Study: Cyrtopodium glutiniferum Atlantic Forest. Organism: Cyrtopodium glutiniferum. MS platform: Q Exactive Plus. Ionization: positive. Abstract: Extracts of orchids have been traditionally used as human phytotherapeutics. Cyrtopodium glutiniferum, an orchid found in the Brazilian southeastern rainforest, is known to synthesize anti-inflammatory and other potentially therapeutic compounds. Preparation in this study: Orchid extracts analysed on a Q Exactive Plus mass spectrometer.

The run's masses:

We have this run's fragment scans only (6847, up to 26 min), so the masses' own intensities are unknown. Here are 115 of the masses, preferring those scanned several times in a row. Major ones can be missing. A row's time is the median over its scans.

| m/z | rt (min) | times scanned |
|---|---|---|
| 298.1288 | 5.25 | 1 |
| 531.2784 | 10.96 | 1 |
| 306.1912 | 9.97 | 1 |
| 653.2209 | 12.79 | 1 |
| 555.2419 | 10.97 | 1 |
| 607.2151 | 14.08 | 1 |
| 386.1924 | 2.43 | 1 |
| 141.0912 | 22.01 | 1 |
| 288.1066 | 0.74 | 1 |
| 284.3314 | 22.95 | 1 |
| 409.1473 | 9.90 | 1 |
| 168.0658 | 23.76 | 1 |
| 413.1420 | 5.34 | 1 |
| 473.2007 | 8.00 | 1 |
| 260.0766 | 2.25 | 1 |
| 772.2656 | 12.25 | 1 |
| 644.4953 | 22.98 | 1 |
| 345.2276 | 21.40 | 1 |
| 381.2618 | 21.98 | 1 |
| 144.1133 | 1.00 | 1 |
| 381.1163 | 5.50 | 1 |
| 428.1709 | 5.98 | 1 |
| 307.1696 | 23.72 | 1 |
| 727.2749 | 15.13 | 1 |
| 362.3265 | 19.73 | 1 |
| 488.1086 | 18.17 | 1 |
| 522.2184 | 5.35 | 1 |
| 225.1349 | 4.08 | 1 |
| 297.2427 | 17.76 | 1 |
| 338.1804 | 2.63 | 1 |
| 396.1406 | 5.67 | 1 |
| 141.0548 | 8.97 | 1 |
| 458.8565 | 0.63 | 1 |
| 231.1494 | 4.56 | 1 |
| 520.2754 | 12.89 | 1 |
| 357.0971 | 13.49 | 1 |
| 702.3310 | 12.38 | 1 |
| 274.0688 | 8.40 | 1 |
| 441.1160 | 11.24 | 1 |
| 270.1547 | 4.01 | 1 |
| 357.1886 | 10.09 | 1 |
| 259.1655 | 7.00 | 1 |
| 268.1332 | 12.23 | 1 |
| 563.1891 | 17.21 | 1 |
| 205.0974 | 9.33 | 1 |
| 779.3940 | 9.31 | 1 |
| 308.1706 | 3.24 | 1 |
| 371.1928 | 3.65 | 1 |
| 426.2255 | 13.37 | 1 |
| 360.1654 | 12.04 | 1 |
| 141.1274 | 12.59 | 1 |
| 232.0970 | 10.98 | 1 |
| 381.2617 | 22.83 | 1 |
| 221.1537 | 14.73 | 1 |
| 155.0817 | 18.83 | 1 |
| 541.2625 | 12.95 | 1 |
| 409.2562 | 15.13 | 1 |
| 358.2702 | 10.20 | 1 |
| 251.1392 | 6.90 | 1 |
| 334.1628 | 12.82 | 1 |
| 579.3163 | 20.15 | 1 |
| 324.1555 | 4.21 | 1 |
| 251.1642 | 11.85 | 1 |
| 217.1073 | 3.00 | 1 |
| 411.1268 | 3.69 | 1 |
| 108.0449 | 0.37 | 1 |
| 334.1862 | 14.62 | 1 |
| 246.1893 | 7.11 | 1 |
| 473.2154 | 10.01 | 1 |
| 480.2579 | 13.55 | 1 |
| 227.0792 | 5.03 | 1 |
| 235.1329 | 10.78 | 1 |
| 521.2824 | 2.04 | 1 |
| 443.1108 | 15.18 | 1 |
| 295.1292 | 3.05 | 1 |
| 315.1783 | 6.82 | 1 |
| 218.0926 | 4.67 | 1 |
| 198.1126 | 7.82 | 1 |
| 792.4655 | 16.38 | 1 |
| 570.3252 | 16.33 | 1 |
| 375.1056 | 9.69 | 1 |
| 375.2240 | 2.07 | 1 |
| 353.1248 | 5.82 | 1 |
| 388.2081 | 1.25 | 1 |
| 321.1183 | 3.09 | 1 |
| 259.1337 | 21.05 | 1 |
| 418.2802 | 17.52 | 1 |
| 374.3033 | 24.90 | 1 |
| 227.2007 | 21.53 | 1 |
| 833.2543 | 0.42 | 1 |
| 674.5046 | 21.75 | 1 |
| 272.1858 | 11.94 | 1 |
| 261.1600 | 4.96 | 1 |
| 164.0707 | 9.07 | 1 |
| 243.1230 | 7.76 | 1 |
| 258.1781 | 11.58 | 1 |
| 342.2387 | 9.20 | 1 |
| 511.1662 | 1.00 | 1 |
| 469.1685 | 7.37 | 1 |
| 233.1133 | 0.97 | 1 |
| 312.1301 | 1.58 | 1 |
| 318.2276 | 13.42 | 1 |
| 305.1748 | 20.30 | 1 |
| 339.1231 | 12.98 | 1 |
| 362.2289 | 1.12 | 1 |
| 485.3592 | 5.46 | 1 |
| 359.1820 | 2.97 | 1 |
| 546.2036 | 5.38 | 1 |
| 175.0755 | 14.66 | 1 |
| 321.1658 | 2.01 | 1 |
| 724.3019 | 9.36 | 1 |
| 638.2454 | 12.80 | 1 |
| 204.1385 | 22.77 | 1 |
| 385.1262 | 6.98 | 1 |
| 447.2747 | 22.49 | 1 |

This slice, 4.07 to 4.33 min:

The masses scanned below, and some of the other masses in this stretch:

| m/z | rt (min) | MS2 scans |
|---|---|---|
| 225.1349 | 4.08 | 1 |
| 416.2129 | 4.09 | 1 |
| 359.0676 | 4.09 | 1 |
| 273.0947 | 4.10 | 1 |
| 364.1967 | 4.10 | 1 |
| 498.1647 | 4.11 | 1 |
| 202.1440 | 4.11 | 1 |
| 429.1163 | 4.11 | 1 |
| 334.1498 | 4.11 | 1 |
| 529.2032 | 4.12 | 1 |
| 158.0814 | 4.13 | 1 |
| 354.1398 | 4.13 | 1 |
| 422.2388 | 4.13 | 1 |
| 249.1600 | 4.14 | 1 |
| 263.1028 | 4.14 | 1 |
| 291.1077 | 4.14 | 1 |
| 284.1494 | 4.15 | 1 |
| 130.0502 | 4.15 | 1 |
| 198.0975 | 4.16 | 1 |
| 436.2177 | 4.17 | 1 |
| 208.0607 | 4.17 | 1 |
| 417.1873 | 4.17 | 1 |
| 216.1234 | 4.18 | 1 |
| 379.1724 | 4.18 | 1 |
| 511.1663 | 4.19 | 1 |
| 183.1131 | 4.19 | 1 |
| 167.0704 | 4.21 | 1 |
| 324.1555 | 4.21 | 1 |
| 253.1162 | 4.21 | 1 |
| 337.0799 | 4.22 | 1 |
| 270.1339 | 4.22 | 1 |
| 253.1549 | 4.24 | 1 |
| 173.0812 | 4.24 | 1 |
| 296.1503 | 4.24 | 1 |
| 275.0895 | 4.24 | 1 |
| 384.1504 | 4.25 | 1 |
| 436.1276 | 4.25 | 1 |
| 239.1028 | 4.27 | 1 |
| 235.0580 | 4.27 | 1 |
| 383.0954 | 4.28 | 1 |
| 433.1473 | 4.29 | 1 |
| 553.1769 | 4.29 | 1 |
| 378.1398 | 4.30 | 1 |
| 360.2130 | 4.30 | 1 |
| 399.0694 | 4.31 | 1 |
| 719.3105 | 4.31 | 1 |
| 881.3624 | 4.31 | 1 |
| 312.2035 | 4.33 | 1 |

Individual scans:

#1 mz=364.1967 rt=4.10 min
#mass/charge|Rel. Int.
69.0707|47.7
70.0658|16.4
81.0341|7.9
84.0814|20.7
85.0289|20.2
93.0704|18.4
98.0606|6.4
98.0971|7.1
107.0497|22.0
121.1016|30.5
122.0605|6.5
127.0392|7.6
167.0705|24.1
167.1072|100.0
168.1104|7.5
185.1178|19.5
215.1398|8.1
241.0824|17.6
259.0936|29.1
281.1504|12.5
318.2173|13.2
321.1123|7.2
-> Ion formula C16H30NO8+; adduct and structure open.
Annotated peaks:
69.0707 C5H9+
81.0341 C5H5O+
85.0289 C4H5O2+
93.0704 C7H9+
107.0497 C7H7O+
121.1016 C9H13+
127.0392 C6H7O3+
167.0705 C9H11O3+
167.1072 C10H15O2+
185.1178 C10H17O3+

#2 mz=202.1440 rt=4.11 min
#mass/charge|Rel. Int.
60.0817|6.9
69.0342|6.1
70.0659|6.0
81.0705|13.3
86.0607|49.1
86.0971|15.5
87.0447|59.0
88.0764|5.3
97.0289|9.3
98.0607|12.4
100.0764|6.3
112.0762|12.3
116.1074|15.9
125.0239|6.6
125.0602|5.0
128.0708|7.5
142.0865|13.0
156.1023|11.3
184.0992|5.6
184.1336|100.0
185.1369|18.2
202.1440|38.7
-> Likely formula C10H19NO3 ([M+H]+, ion C10H20NO3+).
Annotated peaks:
60.0817 C3H10N+
69.0342 C4H5O+
70.0659 C4H8N+
81.0705 C6H9+
86.0607 C4H8NO+
86.0971 C5H12N+
87.0447 C4H7O2+
88.0764 C4H10NO+
97.0289 C5H5O2+
98.0607 C5H8NO+
100.0764 C5H10NO+
112.0762 C6H10NO+ (C4H10O2 lost)
116.1074 C6H14NO+ (C4H6O2 lost)
125.0602 C7H9O2+
128.0708 C6H10NO2+ (C4H10O lost)
142.0865 C7H12NO2+ (C3H8O lost)
156.1023 C8H14NO2+ (C2H6O lost)
184.1336 C10H18NO2+ (H2O lost)
202.1440 C10H20NO3+ precursor

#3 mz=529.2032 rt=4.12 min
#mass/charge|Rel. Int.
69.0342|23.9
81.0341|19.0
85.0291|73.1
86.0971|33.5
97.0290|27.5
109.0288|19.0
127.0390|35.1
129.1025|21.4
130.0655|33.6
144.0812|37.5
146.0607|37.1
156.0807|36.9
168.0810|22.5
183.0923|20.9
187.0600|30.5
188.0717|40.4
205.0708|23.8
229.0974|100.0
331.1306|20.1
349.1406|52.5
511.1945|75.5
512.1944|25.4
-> Likely formula C23H32N2O12 ([M+H]+, ion C23H33N2O12+).
Annotated peaks:
69.0342 C4H5O+
81.0341 C5H5O+
85.0291 C4H5O2+
86.0971 C5H12N+
97.0290 C5H5O2+
109.0288 C6H5O2+
127.0390 C6H7O3+
129.1025 C6H13N2O+
130.0655 C9H8N+
144.0812 C10H10N+
146.0607 C9H8NO+
156.0807 C11H10N+
168.0810 C12H10N+
183.0923 C12H11N2+
187.0600 C8H11O5+
188.0717 C11H10NO2+
205.0708 C8H13O6+
229.0974 C13H13N2O2+
331.1306 C17H19N2O5+
349.1406 C17H21N2O6+
511.1945 C23H31N2O11+ (H2O lost)

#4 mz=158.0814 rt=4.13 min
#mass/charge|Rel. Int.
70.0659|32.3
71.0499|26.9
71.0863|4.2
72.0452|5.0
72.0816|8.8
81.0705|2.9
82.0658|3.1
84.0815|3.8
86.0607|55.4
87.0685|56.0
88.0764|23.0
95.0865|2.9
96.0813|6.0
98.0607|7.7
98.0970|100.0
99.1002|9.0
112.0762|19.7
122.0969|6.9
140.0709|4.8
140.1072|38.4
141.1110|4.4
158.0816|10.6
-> Ion formula C7H12NO3+; adduct and structure open.
Annotated peaks:
70.0659 C4H8N+ (C3H4O3 lost)
71.0499 C4H7O+ (C3H5NO2 lost)
71.0863 C5H11+ (C2HNO3 lost)
72.0452 C3H6NO+ (C4H6O2 lost)
72.0816 C4H10N+ (C3H2O3 lost)
86.0607 C4H8NO+ (C3H4O2 lost)
88.0764 C4H10NO+ (C3H2O2 lost)
96.0813 C6H10N+ (CH2O3 lost)
98.0607 C5H8NO+ (C2H4O2 lost)
112.0762 C6H10NO+ (CH2O2 lost)
140.0709 C7H10NO2+ (H2O lost)
158.0816 C7H12NO3+ precursor

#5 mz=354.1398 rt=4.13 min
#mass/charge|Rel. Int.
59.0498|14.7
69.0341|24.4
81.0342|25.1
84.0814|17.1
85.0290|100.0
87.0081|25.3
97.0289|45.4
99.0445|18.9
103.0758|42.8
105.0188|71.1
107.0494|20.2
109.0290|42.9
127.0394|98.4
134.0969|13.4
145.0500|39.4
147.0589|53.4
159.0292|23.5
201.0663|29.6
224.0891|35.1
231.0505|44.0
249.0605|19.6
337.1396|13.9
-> Likely formula C13H20O10 ([M+NH4]+, ion C13H24NO10+).
Annotated peaks:
59.0498 C3H7O+
69.0341 C4H5O+
81.0342 C5H5O+
85.0290 C4H5O2+
87.0081 C3H3O3+
97.0289 C5H5O2+
99.0445 C5H7O2+
103.0758 C5H11O2+
105.0188 C3H5O4+
107.0494 C7H7O+
109.0290 C6H5O2+
127.0394 C6H7O3+
145.0500 C6H9O4+
159.0292 C6H7O5+

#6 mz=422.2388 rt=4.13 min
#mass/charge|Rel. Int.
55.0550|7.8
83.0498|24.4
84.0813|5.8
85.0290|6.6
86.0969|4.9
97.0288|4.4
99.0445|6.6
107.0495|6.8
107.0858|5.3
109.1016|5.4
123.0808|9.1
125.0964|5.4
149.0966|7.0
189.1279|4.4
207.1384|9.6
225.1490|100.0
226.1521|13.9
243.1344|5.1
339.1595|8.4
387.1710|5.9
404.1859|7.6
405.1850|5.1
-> Likely formula C19H32O9 ([M+NH4]+, ion C19H36NO9+).
Annotated peaks:
55.0550 C4H7+
83.0498 C5H7O+
85.0290 C4H5O2+
97.0288 C5H5O2+
99.0445 C5H7O2+
107.0495 C7H7O+
107.0858 C8H11+
109.1016 C8H13+
123.0808 C8H11O+
125.0964 C8H13O+
149.0966 C10H13O+
189.1279 C13H17O+
207.1384 C13H19O2+
225.1490 C13H21O3+

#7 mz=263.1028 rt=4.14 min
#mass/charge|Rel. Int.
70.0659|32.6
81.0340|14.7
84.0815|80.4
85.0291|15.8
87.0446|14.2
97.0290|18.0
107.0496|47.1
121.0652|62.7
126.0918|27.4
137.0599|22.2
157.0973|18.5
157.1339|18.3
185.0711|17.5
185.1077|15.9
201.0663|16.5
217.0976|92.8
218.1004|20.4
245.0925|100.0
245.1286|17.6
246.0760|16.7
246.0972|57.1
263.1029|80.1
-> Ion formula C13H15N2O4+; adduct and structure open.
Annotated peaks:
70.0659 C4H8N+
81.0340 C5H5O+
84.0815 C5H10N+
85.0291 C4H5O2+
87.0446 C4H7O2+
97.0290 C5H5O2+
107.0496 C7H7O+
121.0652 C8H9O+
126.0918 C7H12NO+
137.0599 C8H9O2+
185.0711 C11H9N2O+ (C2H6O3 lost)
185.1077 C12H13N2+ (CH2O4 lost)
201.0663 C11H9N2O2+ (C2H6O2 lost)
217.0976 C12H13N2O2+ (CH2O2 lost)
245.0925 C13H13N2O3+ (H2O lost)
263.1029 C13H15N2O4+ precursor

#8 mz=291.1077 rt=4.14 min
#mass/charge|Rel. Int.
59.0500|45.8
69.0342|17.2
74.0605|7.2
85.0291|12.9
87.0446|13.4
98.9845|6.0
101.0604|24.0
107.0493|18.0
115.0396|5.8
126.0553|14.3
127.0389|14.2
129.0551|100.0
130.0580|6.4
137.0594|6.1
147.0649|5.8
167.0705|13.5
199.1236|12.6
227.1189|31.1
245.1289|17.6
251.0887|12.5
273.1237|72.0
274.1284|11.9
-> Neutral losses: C6H10O5 to 129.0551. By mass alone: 129.0551 C6H9O3+, 126.0553 C6H8NO2+, 115.0396 C5H7O3+, 107.0493 C7H7O+, 101.0604 C5H9O2+, 87.0446 C4H7O2+, 85.0291 C4H5O2+, 74.0605 C3H8NO+, 69.0342 C4H5O+.

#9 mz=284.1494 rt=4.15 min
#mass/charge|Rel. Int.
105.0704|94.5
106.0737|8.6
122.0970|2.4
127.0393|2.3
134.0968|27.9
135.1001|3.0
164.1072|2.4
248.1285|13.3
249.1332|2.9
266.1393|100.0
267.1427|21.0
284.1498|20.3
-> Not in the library, but it fragments like a known compound (OCC(O)C(O)C(O)CNCCc1ccccc1) offset by +27.9949 = +CO. Formula C14H21NO5, [M+H]+. The scaffold is a hypothesis.
Annotated peaks:
105.0704 C8H9+
122.0970 C8H12N+
134.0968 C9H12N+
164.1072 C10H14NO+
248.1285 C14H18NO3+ (2 H2O lost)
266.1393 C14H20NO4+ (H2O lost)
284.1498 C14H22NO5+ precursor

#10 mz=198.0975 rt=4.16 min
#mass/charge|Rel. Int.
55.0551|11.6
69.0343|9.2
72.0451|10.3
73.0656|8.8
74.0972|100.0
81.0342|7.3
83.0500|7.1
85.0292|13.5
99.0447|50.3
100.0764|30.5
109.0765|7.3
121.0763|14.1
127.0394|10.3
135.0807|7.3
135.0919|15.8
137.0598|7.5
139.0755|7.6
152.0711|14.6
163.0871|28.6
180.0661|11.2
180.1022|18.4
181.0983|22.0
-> Ion formula probably C6H16NO6+.
Annotated peaks:
55.0551 C4H7+
69.0343 C4H5O+
73.0656 C4H9O+
81.0342 C5H5O+
83.0500 C5H7O+
85.0292 C4H5O2+
99.0447 C5H7O2+
127.0394 C6H7O3+

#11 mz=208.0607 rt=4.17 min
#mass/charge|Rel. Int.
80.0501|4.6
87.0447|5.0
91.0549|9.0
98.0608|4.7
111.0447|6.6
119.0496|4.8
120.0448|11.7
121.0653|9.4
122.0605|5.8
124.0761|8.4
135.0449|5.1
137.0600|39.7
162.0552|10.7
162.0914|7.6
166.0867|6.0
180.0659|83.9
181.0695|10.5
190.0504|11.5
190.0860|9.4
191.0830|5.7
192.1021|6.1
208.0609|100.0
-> Ion formula C10H10NO4+; adduct and structure open.
Annotated peaks:
80.0501 C5H6N+
87.0447 C4H7O2+
91.0549 C7H7+
111.0447 C6H7O2+ (C4H3NO2 lost)
119.0496 C8H7O+ (C2H3NO3 lost)
120.0448 C7H6NO+ (C3H4O3 lost)
121.0653 C8H9O+ (C2HNO3 lost)
122.0605 C7H8NO+ (C3H2O3 lost)
124.0761 C7H10NO+ (C3O3 lost)
135.0449 C8H7O2+ (C2H3NO2 lost)
137.0600 C8H9O2+ (C2HNO2 lost)
162.0552 C9H8NO2+ (CH2O2 lost)
180.0659 C9H10NO3+ (CO lost)
190.0504 C10H8NO3+ (H2O lost)
208.0609 C10H10NO4+ precursor

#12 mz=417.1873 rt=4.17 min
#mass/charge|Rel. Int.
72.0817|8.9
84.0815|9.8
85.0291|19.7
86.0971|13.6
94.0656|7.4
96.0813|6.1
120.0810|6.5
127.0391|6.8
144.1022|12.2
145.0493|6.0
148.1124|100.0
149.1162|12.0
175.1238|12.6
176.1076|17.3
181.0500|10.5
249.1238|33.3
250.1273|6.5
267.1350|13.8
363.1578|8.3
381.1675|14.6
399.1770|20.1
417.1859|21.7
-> Formula C18H28N2O9 ([M+H]+), rings plus double bonds: 6. No structure assigned.
Annotated peaks:
72.0817 C4H10N+
84.0815 C5H10N+
85.0291 C4H5O2+
86.0971 C5H12N+
94.0656 C6H8N+
96.0813 C6H10N+
120.0810 C8H10N+
127.0391 C6H7O3+
144.1022 C7H14NO2+
145.0493 C6H9O4+
148.1124 C10H14N+
175.1238 C11H15N2+
176.1076 C11H14NO+
181.0500 C9H9O4+
249.1238 C13H17N2O3+
267.1350 C13H19N2O4+
381.1675 C18H25N2O7+ (2 H2O lost)
399.1770 C18H27N2O8+ (H2O lost)
417.1859 C18H29N2O9+ precursor

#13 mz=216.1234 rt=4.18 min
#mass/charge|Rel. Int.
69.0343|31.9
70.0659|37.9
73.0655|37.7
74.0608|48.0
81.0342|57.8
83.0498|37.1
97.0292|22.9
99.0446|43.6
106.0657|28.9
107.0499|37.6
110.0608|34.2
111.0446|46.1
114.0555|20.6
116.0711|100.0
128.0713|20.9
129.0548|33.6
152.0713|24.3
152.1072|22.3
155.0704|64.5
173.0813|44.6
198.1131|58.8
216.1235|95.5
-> Likely formula C10H17NO4 ([M+H]+, ion C10H18NO4+).
Annotated peaks:
69.0343 C4H5O+
70.0659 C4H8N+
73.0655 C4H9O+
74.0608 C3H8NO+
81.0342 C5H5O+
83.0498 C5H7O+
97.0292 C5H5O2+
99.0446 C5H7O2+
106.0657 C7H8N+
107.0499 C7H7O+
110.0608 C6H8NO+
111.0446 C6H7O2+
114.0555 C5H8NO2+
116.0711 C5H10NO2+
128.0713 C6H10NO2+ (C4H8O2 lost)
129.0548 C6H9O3+ (C4H9NO lost)
152.0713 C8H10NO2+
152.1072 C9H14NO+ (CH2O2 + H2O lost)
155.0704 C8H11O3+ (C2H7NO lost)
173.0813 C8H13O4+ (C2H5N lost)
198.1131 C10H16NO3+ (H2O lost)
216.1235 C10H18NO4+ precursor

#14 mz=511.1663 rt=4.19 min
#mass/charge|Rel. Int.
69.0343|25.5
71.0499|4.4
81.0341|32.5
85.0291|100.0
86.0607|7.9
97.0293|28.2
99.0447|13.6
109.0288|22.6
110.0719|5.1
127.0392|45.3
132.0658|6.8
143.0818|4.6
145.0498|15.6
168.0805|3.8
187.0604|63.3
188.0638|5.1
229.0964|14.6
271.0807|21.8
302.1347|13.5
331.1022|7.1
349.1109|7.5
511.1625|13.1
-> Ion formula C20H31O15+; adduct and structure open.
Annotated peaks:
69.0343 C4H5O+
71.0499 C4H7O+
81.0341 C5H5O+
85.0291 C4H5O2+
97.0293 C5H5O2+
99.0447 C5H7O2+
109.0288 C6H5O2+
127.0392 C6H7O3+
145.0498 C6H9O4+
187.0604 C8H11O5+
511.1625 C20H31O15+ precursor

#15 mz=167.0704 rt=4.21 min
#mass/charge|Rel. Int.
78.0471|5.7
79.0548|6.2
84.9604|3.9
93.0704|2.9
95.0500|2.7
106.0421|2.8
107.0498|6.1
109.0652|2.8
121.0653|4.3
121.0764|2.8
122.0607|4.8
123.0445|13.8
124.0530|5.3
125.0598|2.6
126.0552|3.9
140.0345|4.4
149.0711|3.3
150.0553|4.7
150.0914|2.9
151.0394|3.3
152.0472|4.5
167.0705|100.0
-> Ion formula C9H11O3+; adduct and structure open.
Annotated peaks:
78.0471 C6H6+•
79.0548 C6H7+ (C3H4O3 lost)
93.0704 C7H9+ (C2H2O3 lost)
95.0500 C6H7O+ (C3H4O2 lost)
106.0421 C7H6O+•
107.0498 C7H7O+ (C2H4O2 lost)
109.0652 C7H9O+ (C2H2O2 lost)
121.0653 C8H9O+ (CH2O2 lost)
123.0445 C7H7O2+ (C2H4O lost)
124.0530 C7H8O2+•
125.0598 C7H9O2+ (C2H2O lost)
151.0394 C8H7O3+ (CH4 lost)
152.0472 C8H8O3+•
167.0705 C9H11O3+ precursor

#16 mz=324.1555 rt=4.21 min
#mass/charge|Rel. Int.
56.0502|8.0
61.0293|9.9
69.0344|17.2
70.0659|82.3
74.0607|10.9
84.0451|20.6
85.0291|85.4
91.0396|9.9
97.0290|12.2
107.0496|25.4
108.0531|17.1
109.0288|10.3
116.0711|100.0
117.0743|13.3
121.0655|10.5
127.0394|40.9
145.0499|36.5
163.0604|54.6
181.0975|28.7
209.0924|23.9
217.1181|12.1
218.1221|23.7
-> Likely formula C15H21N3O5 ([M+H]+, ion C15H22N3O5+).
Annotated peaks:
56.0502 C3H6N+
61.0293 C2H5O2+
69.0344 C4H5O+
70.0659 C4H8N+
74.0607 C3H8NO+
84.0451 C4H6NO+
85.0291 C4H5O2+
91.0396 C3H7O3+
97.0290 C5H5O2+
107.0496 C7H7O+
109.0288 C6H5O2+
116.0711 C5H10NO2+
121.0655 C8H9O+
127.0394 C6H7O3+
145.0499 C6H9O4+
163.0604 C6H11O5+
181.0975 C9H13N2O2+
209.0924 C10H13N2O3+
Structure candidates for C15H21N3O5 [M+H]+, most likely first:
O=C1CCC(C(=O)N2CCCC2C(=O)N2CCCC2C(=O)O)N1 (in silico), p=17%
other, p=83%

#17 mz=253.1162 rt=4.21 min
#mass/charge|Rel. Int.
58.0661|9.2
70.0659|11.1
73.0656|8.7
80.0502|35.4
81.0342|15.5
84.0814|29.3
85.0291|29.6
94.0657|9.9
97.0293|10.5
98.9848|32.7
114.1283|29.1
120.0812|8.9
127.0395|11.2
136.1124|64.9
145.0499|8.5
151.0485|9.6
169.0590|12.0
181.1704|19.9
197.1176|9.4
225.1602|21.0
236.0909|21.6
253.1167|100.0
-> Neutral losses: NH3 to 236.0909. Ranked ion formulas (unconfirmed): C10H18N2NaO4+, score 0.60. If right, neutral C10H18N2O4, [M+Na]+. If C10H18N2NaO4+: assigned product ions: 236.0909 C10H15NNaO4+, 169.0590 C5H10N2NaO3+, 151.0485 C5H8N2NaO2+, 145.0499 C6H9O4+, 136.1124 C9H14N+, 127.0395 C6H7O3+, 120.0812 C8H10N+, 114.1283 C7H16N+, 97.0293 C5H5O2+, 94.0657 C6H8N+, 85.0291 C4H5O2+, 84.0814 C5H10N+, 81.0342 C5H5O+, 80.0502 C5H6N+, 73.0656 C4H9O+, 70.0659 C4H8N+, 58.0661 C3H8N+.

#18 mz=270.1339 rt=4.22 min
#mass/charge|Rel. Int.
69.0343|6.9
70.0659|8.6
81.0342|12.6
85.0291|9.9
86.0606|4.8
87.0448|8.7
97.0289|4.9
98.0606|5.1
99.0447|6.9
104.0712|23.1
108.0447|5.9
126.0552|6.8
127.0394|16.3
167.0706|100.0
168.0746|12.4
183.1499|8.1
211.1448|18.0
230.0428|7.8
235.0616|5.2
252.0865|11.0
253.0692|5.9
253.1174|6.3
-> Likely formula C13H19NO5 ([M+H]+, ion C13H20NO5+).
Annotated peaks:
69.0343 C4H5O+
70.0659 C4H8N+
81.0342 C5H5O+
85.0291 C4H5O2+
86.0606 C4H8NO+
87.0448 C4H7O2+
97.0289 C5H5O2+
98.0606 C5H8NO+
99.0447 C5H7O2+
104.0712 C4H10NO2+
108.0447 C6H6NO+
126.0552 C6H8NO2+
127.0394 C6H7O3+
167.0706 C9H11O3+

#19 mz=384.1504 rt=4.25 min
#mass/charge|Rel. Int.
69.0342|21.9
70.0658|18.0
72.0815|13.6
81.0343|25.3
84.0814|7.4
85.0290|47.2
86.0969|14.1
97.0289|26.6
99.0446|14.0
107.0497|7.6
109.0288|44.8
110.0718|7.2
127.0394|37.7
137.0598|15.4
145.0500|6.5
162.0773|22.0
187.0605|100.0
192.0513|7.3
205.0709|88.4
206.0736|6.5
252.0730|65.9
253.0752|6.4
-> Ion formula C14H26NO11+; adduct and structure open.
Annotated peaks:
69.0342 C4H5O+
81.0343 C5H5O+
85.0290 C4H5O2+
97.0289 C5H5O2+
99.0446 C5H7O2+
107.0497 C7H7O+
109.0288 C6H5O2+
127.0394 C6H7O3+
137.0598 C8H9O2+
145.0500 C6H9O4+
162.0773 C6H12NO4+
187.0605 C8H11O5+
192.0513 C6H10NO6+
205.0709 C8H13O6+
252.0730 C8H14NO8+

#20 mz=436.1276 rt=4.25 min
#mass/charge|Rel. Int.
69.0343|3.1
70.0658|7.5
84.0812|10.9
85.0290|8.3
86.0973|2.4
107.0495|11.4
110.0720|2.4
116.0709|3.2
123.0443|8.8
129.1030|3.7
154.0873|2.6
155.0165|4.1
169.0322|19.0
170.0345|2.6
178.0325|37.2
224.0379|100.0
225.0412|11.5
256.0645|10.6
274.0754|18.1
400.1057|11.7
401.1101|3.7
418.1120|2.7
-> Neutral losses: C6H10O5 to 274.0754, C6H12O6 to 256.0645. By mass alone: 123.0443 C7H7O2+, 107.0495 C7H7O+, 85.0290 C4H5O2+, 84.0812 C5H10N+, 70.0658 C4H8N+.

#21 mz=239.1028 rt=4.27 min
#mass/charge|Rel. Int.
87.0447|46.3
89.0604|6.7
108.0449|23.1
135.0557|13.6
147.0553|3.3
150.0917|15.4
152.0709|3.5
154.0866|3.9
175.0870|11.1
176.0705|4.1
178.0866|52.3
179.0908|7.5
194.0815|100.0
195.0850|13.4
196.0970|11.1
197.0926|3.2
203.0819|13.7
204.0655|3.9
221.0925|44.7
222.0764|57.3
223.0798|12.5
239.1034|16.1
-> Ion formula C11H15N2O4+; adduct and structure open.
Annotated peaks:
87.0447 C4H7O2+
89.0604 C4H9O2+
108.0449 C6H6NO+
135.0557 C7H7N2O+
150.0917 C9H12NO+ (C2H3NO3 lost)
175.0870 C10H11N2O+ (CH2O2 + H2O lost)
176.0705 C10H10NO2+ (CH5NO2 lost)
178.0866 C10H12NO2+ (CH3NO2 lost)
194.0815 C10H12NO3+ (CH3NO lost)
196.0970 C10H14NO3+ (HNCO lost)
203.0819 C11H11N2O2+ (2 H2O lost)
221.0925 C11H13N2O3+ (H2O lost)
222.0764 C11H12NO4+ (NH3 lost)
239.1034 C11H15N2O4+ precursor

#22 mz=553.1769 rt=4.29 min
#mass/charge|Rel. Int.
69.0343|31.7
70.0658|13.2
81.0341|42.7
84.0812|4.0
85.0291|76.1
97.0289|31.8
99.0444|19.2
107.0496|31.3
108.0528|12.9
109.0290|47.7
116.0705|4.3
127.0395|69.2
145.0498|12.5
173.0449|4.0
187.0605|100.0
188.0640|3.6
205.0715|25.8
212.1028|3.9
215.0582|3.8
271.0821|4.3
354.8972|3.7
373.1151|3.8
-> Precursor ion composition C22H33O16+; no structure assigned.
Annotated peaks:
69.0343 C4H5O+
81.0341 C5H5O+
85.0291 C4H5O2+
97.0289 C5H5O2+
99.0444 C5H7O2+
107.0496 C7H7O+
109.0290 C6H5O2+
127.0395 C6H7O3+
145.0498 C6H9O4+
173.0449 C7H9O5+
187.0605 C8H11O5+
205.0715 C8H13O6+
271.0821 C12H15O7+

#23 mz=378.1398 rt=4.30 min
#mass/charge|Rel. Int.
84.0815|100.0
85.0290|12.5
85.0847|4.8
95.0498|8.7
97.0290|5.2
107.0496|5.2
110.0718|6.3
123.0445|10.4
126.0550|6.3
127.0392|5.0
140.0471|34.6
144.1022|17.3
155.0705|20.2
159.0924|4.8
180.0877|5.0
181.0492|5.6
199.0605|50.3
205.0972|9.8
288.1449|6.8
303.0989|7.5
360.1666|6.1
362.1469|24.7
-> Ion formula C15H24NO10+; adduct and structure open. Class: Tannins.
Annotated peaks:
85.0290 C4H5O2+
95.0498 C6H7O+
97.0290 C5H5O2+
107.0496 C7H7O+
123.0445 C7H7O2+
127.0392 C6H7O3+
140.0471 C7H8O3+•
155.0705 C8H11O3+
180.0877 C6H14NO5+
199.0605 C9H11O5+
288.1449 C13H22NO6+ (C2H2O4 lost)

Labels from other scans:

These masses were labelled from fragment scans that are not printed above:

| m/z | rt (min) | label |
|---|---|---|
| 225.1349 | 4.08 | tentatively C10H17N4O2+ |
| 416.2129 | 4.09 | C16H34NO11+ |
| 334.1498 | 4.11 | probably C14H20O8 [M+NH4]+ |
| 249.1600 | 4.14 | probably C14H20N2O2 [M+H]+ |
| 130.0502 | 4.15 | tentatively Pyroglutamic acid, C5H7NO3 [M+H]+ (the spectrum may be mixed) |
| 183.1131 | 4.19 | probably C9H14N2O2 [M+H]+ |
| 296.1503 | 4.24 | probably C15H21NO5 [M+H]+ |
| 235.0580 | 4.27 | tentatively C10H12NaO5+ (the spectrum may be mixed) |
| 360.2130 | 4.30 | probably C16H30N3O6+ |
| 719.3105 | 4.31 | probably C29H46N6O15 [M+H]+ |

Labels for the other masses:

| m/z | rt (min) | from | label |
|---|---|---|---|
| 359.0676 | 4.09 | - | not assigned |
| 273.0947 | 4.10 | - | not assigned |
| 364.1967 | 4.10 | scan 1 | C16H30NO8+ |
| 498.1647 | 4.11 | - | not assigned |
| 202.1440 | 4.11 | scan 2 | probably C10H19NO3 [M+H]+ |
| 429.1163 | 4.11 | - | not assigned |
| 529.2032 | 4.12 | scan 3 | probably C23H32N2O12 [M+H]+ |
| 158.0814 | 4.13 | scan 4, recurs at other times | C7H12NO3+ (perhaps background, or a peak's tail) |
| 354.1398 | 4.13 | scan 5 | probably C13H20O10 [M+NH4]+ |
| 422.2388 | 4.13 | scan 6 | probably C19H32O9 [M+NH4]+ |
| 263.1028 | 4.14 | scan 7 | C13H15N2O4+ |
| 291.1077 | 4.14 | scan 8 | not assigned |
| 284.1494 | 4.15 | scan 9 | probably C14H21NO5 [M+H]+ |
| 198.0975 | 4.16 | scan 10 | tentatively C6H16NO6+ |
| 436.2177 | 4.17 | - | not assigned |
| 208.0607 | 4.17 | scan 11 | C10H10NO4+ |
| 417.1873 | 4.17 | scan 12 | probably C18H28N2O9 [M+H]+ |
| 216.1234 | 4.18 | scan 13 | probably C10H17NO4 [M+H]+ |
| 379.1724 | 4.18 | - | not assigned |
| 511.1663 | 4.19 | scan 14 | C20H31O15+ |
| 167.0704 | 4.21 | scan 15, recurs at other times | C9H11O3+ (perhaps background, or a peak's tail) |
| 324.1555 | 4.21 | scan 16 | probably C15H21N3O5 [M+H]+ |
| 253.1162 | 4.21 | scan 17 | not assigned |
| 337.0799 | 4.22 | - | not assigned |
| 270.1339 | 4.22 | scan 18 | probably C13H19NO5 [M+H]+ |
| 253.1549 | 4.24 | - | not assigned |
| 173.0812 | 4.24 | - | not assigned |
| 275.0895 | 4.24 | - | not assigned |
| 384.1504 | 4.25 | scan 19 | C14H26NO11+ |
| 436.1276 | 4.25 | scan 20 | not assigned |
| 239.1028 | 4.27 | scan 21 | C11H15N2O4+ |
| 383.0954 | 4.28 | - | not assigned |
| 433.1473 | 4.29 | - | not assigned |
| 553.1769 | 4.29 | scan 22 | C22H33O16+ |
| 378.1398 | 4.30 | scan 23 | C15H24NO10+ |
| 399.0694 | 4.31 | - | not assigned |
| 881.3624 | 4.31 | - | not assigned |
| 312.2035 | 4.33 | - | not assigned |